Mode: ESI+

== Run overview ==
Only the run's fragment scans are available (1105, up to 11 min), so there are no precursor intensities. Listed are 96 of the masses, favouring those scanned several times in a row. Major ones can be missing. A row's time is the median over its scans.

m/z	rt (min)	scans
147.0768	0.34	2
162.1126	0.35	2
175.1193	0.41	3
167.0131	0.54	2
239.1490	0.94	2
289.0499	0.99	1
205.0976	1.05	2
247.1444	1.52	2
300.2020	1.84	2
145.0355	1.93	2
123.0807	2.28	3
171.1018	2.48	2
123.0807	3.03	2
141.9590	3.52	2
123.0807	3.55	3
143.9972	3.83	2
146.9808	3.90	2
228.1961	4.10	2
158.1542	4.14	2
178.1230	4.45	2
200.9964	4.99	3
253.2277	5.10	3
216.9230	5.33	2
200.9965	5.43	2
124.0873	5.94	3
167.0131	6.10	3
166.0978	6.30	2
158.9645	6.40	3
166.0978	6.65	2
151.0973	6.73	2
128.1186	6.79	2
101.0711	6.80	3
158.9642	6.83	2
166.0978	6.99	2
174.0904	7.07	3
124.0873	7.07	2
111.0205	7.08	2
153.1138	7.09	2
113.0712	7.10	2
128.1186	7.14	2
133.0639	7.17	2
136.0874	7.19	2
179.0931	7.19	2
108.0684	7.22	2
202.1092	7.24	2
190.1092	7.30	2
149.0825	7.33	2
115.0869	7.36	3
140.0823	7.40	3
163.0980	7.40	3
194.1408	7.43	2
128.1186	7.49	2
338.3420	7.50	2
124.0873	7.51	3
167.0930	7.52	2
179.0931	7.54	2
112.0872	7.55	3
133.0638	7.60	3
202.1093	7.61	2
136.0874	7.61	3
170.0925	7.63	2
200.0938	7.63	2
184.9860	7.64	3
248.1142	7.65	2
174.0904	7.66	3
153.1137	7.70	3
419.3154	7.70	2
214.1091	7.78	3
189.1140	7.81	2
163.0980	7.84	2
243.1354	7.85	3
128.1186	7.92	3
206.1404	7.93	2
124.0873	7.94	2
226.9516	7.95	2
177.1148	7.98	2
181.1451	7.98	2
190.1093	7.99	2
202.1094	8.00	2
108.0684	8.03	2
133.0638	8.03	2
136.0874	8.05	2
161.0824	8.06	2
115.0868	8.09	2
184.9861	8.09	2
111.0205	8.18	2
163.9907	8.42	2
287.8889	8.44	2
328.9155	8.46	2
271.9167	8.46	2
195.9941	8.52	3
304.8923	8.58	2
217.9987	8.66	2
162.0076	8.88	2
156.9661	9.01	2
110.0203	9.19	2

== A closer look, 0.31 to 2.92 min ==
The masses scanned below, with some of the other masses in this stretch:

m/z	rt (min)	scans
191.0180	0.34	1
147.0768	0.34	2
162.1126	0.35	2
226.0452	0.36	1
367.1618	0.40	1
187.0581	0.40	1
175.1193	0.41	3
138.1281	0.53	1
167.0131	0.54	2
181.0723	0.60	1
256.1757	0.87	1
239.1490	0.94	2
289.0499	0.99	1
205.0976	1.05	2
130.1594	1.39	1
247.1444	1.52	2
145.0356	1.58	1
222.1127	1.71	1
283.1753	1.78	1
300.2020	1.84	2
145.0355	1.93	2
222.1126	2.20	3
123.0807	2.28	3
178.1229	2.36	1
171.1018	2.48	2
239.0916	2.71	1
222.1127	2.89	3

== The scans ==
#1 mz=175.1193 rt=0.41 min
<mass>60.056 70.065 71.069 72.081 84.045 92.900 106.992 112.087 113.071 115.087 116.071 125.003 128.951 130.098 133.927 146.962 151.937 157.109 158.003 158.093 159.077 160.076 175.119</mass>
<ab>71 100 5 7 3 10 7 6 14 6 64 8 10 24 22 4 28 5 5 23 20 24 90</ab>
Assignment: C6H14N4O2, [M+H]+: Arginine or an isomer (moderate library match). N=C(N)NCCCC(N)C(=O)O.
Peak assignments: 70.065 C4H8N+ | 72.081 C4H10N+ | 112.087 C5H10N3+ (CH5NO2 lost) | 113.071 C5H9N2O+ (CH6N2O lost) | 115.087 C5H11N2O+ (CH4N2O lost) | 116.071 C5H10NO2+ (CH5N3 lost) | 130.098 C5H12N3O+ (CH3NO lost) | 157.109 C6H13N4O+ (H2O lost) | 158.093 C6H12N3O2+ (NH3 lost) | 175.119 C6H15N4O2+ precursor

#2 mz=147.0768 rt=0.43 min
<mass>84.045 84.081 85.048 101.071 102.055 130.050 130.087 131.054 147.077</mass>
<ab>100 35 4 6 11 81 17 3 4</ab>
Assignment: Neutral formula C5H10N2O3 ([M+H]+); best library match Glutamine, SMILES NC(=O)CCC(N)C(=O)O.
Peak assignments: 84.045 C4H6NO+ (CH5NO2 lost) | 101.071 C4H9N2O+ (CH2O2 lost) | 102.055 C4H8NO2+ (CH3NO lost) | 130.050 C5H8NO3+ (NH3 lost) | 147.077 C5H11N2O3+ precursor

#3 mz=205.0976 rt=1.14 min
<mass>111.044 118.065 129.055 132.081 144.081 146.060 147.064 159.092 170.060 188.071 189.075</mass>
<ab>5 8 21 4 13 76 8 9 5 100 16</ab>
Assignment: Neutral formula C11H12N2O2 ([M+H]+); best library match Tryptophan, SMILES NC(Cc1c[nH]c2ccccc12)C(=O)O. Ambiguous: O=C(O)CNCc1c[nH]c2ccccc12 fits too.
Peak assignments: 118.065 C8H8N+ (C3H5NO2 lost) | 132.081 C9H10N+ (C2H3NO2 lost) | 144.081 C10H10N+ (CH3NO2 lost) | 146.060 C9H8NO+ (C2H5NO lost) | 159.092 C10H11N2+ (CH2O2 lost) | 170.060 C11H8NO+ (H2O + NH3 lost) | 188.071 C11H10NO2+ (NH3 lost)

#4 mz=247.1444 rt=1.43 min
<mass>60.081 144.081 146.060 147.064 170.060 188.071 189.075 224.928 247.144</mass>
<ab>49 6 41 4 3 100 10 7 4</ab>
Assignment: [M+H]+ of Hypaphorine (C14H18N2O2); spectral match. C[N+](C)(C)C(Cc1c[nH]c2ccccc12)C(=O)[O-].
Peak assignments: 60.081 C3H10N+ protonated trimethylamine | 144.081 C10H10N+ | 146.060 C9H8NO+ | 170.060 C11H8NO+ | 188.071 C11H10NO2+ (C3H9N lost) | 247.144 C14H19N2O2+ precursor

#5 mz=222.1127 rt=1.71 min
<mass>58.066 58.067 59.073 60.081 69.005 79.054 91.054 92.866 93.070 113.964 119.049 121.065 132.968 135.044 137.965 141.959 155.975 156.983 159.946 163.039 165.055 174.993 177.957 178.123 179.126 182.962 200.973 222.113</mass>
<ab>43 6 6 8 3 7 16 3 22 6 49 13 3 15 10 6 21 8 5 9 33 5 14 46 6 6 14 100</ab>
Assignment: Composition C12H16NO3+; not identified further. Confidence 1.00.
Peak assignments: 58.066 C3H8N+ | 60.081 C3H10N+ | 79.054 C6H7+ | 91.054 C7H7+ | 93.070 C7H9+ | 119.049 C8H7O+ | 121.065 C8H9O+ | 135.044 C8H7O2+ (C4H9NO lost) | 163.039 C9H7O3+ (C3H9N lost) | 165.055 C9H9O3+ (C3H7N lost) | 178.123 C11H16NO+ (CO2 lost) | 222.113 C12H16NO3+ precursor

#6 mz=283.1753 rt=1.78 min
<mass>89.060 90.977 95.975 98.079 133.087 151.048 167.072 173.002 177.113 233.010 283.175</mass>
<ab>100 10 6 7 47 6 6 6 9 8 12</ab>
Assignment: C12H26O7, seen as [M+H]+; assigned to Hexaethylene glycol, OCCOCCOCCOCCOCCOCCO. Confidence 0.93. Likely class: Organooxygen compounds.
Peak assignments: 89.060 C4H9O2+ (*CCOCCO) | 133.087 C6H13O3+ (*CCOCCOCCO) | 177.113 C8H17O4+ (*CCOCCOCCOCCO) | 283.175 C12H27O7+ precursor
Ranked candidates for C12H26O7 [M+H]+: 0.93 Hexaethylene glycol, OCCOCCOCCOCCOCCOCCO | 0.07 not listed

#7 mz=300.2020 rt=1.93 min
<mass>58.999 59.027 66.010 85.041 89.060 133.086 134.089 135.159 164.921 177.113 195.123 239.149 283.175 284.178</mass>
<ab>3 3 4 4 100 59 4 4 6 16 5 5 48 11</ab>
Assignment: Appears at about the same time as scan 6, and together they fit one molecule, C12H26O7, as [M+H]+ there and [M+NH4]+ here. C12H26O7, seen as [M+NH4]+; assigned to Hexaethylene glycol, OCCOCCOCCOCCOCCOCCO. Confidence 0.93. Likely class: Organooxygen compounds.
Peak assignments: 89.060 C4H9O2+ (*CCOCCO) | 133.086 C6H13O3+ (*CCOCCOCCO) | 195.123 C8H19O5+ (*OCCOCCOCCOCCO) | 239.149 C10H23O6+ (*OCCOCCOCCOCCOCCO) | 283.175 C12H27O7+ (NH3 lost)
Ranked candidates for C12H26O7 [M+NH4]+: 0.93 Hexaethylene glycol, OCCOCCOCCOCCOCCOCCO | 0.07 not listed

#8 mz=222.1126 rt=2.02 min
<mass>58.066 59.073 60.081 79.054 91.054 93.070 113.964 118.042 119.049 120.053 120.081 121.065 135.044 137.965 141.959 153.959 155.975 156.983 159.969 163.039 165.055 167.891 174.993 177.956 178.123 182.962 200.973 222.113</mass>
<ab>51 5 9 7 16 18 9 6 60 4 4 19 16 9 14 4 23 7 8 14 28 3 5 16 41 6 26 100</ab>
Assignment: Composition C12H16NO3+; not identified further. Confidence 1.00.
Peak assignments: 58.066 C3H8N+ | 60.081 C3H10N+ | 79.054 C6H7+ | 91.054 C7H7+ | 93.070 C7H9+ | 119.049 C8H7O+ | 120.081 C8H10N+ | 121.065 C8H9O+ | 135.044 C8H7O2+ (C4H9NO lost) | 163.039 C9H7O3+ (C3H9N lost) | 165.055 C9H9O3+ (C3H7N lost) | 178.123 C11H16NO+ (CO2 lost) | 222.113 C12H16NO3+ precursor

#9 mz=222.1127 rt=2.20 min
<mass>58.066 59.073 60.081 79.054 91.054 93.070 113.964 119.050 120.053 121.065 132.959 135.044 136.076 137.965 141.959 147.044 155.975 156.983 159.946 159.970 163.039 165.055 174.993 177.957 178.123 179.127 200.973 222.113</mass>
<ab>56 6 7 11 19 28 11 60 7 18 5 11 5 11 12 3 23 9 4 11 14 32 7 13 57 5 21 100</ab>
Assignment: Composition C12H16NO3+; not identified further. Confidence 1.00.
Peak assignments: 58.066 C3H8N+ | 60.081 C3H10N+ | 79.054 C6H7+ | 91.054 C7H7+ | 93.070 C7H9+ | 119.050 C8H7O+ | 121.065 C8H9O+ | 135.044 C8H7O2+ (C4H9NO lost) | 136.076 C8H10NO+ (C4H6O2 lost) | 147.044 C9H7O2+ (C3H9NO lost) | 163.039 C9H7O3+ (C3H9N lost) | 165.055 C9H9O3+ (C3H7N lost) | 178.123 C11H16NO+ (CO2 lost) | 222.113 C12H16NO3+ precursor

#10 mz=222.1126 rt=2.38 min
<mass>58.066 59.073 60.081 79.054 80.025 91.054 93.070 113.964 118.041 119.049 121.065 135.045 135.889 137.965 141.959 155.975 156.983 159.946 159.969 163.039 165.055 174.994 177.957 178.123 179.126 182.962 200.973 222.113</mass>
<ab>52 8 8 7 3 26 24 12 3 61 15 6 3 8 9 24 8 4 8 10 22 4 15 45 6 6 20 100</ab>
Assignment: Composition C12H16NO3+; not identified further. Confidence 1.00.
Peak assignments: 58.066 C3H8N+ | 60.081 C3H10N+ | 79.054 C6H7+ | 91.054 C7H7+ | 93.070 C7H9+ | 119.049 C8H7O+ | 121.065 C8H9O+ | 135.045 C8H7O2+ (C4H9NO lost) | 163.039 C9H7O3+ (C3H9N lost) | 165.055 C9H9O3+ (C3H7N lost) | 178.123 C11H16NO+ (CO2 lost) | 222.113 C12H16NO3+ precursor

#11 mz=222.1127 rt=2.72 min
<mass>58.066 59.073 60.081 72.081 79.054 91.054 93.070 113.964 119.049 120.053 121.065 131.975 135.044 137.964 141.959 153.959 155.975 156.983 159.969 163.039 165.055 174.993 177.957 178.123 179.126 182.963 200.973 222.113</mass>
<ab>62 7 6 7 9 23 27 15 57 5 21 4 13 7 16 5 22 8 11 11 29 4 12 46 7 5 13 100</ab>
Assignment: Composition C12H16NO3+; not identified further. Confidence 1.00.
Peak assignments: 58.066 C3H8N+ | 60.081 C3H10N+ | 72.081 C4H10N+ | 79.054 C6H7+ | 91.054 C7H7+ | 93.070 C7H9+ | 119.049 C8H7O+ | 121.065 C8H9O+ | 135.044 C8H7O2+ (C4H9NO lost) | 163.039 C9H7O3+ (C3H9N lost) | 165.055 C9H9O3+ (C3H7N lost) | 178.123 C11H16NO+ (CO2 lost) | 222.113 C12H16NO3+ precursor

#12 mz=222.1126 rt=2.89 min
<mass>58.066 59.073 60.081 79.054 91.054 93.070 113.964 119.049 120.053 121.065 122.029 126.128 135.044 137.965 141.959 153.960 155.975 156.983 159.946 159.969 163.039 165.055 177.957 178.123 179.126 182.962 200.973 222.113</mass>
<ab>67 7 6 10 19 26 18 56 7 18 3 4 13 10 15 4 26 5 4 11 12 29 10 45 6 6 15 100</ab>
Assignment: Composition C12H16NO3+; not identified further. Confidence 1.00.
Peak assignments: 58.066 C3H8N+ | 60.081 C3H10N+ | 79.054 C6H7+ | 91.054 C7H7+ | 93.070 C7H9+ | 119.049 C8H7O+ | 121.065 C8H9O+ | 135.044 C8H7O2+ (C4H9NO lost) | 163.039 C9H7O3+ (C3H9N lost) | 165.055 C9H9O3+ (C3H7N lost) | 178.123 C11H16NO+ (CO2 lost) | 222.113 C12H16NO3+ precursor

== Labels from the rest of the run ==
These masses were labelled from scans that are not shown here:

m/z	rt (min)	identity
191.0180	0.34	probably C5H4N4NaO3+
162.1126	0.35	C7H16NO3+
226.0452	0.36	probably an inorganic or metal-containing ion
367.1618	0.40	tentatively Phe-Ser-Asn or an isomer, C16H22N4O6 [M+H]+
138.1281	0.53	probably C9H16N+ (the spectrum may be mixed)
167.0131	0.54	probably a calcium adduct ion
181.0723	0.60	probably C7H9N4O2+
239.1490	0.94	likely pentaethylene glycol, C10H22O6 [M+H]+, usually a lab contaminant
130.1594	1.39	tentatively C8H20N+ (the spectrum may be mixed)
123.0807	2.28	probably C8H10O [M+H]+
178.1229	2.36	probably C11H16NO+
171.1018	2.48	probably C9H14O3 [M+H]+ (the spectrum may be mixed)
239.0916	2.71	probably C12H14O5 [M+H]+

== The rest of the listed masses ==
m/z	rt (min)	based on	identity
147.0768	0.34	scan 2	putatively Glutamine, C5H10N2O3 [M+H]+
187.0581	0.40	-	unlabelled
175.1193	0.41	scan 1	tentatively Arginine or an isomer, C6H14N4O2 [M+H]+
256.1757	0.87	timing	probably [M+NH4]+ of the molecule that gives 239.1490 (likely pentaethylene glycol), usually a lab contaminant
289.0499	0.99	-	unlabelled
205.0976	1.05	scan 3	putatively Tryptophan or an isomer, C11H12N2O2 [M+H]+
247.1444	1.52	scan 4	putatively Hypaphorine, C14H18N2O2 [M+H]+
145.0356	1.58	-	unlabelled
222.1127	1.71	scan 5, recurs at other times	C12H16NO3+ (perhaps background, or a peak's tail)
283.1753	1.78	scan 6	Hexaethylene glycol, C12H26O7 [M+H]+, usually a lab contaminant
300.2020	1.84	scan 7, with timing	probably [M+NH4]+ of the molecule that gives 283.1753 (Hexaethylene glycol), usually a lab contaminant
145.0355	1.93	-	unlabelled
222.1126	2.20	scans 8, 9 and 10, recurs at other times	C12H16NO3+ (perhaps background, or a peak's tail)
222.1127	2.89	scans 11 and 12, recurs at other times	C12H16NO3+ (perhaps background, or a peak's tail)

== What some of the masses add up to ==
- At 0.94 min, 2 masses probably come from one molecule, likely pentaethylene glycol (C10H22O6), usually a lab contaminant: 239.1490 [M+H]+ and 256.1757 [M+NH4]+.
- At 1.78 min, 2 masses probably come from one molecule, Hexaethylene glycol (C12H26O7), usually a lab contaminant: 283.1753 [M+H]+ and 300.2020 [M+NH4]+.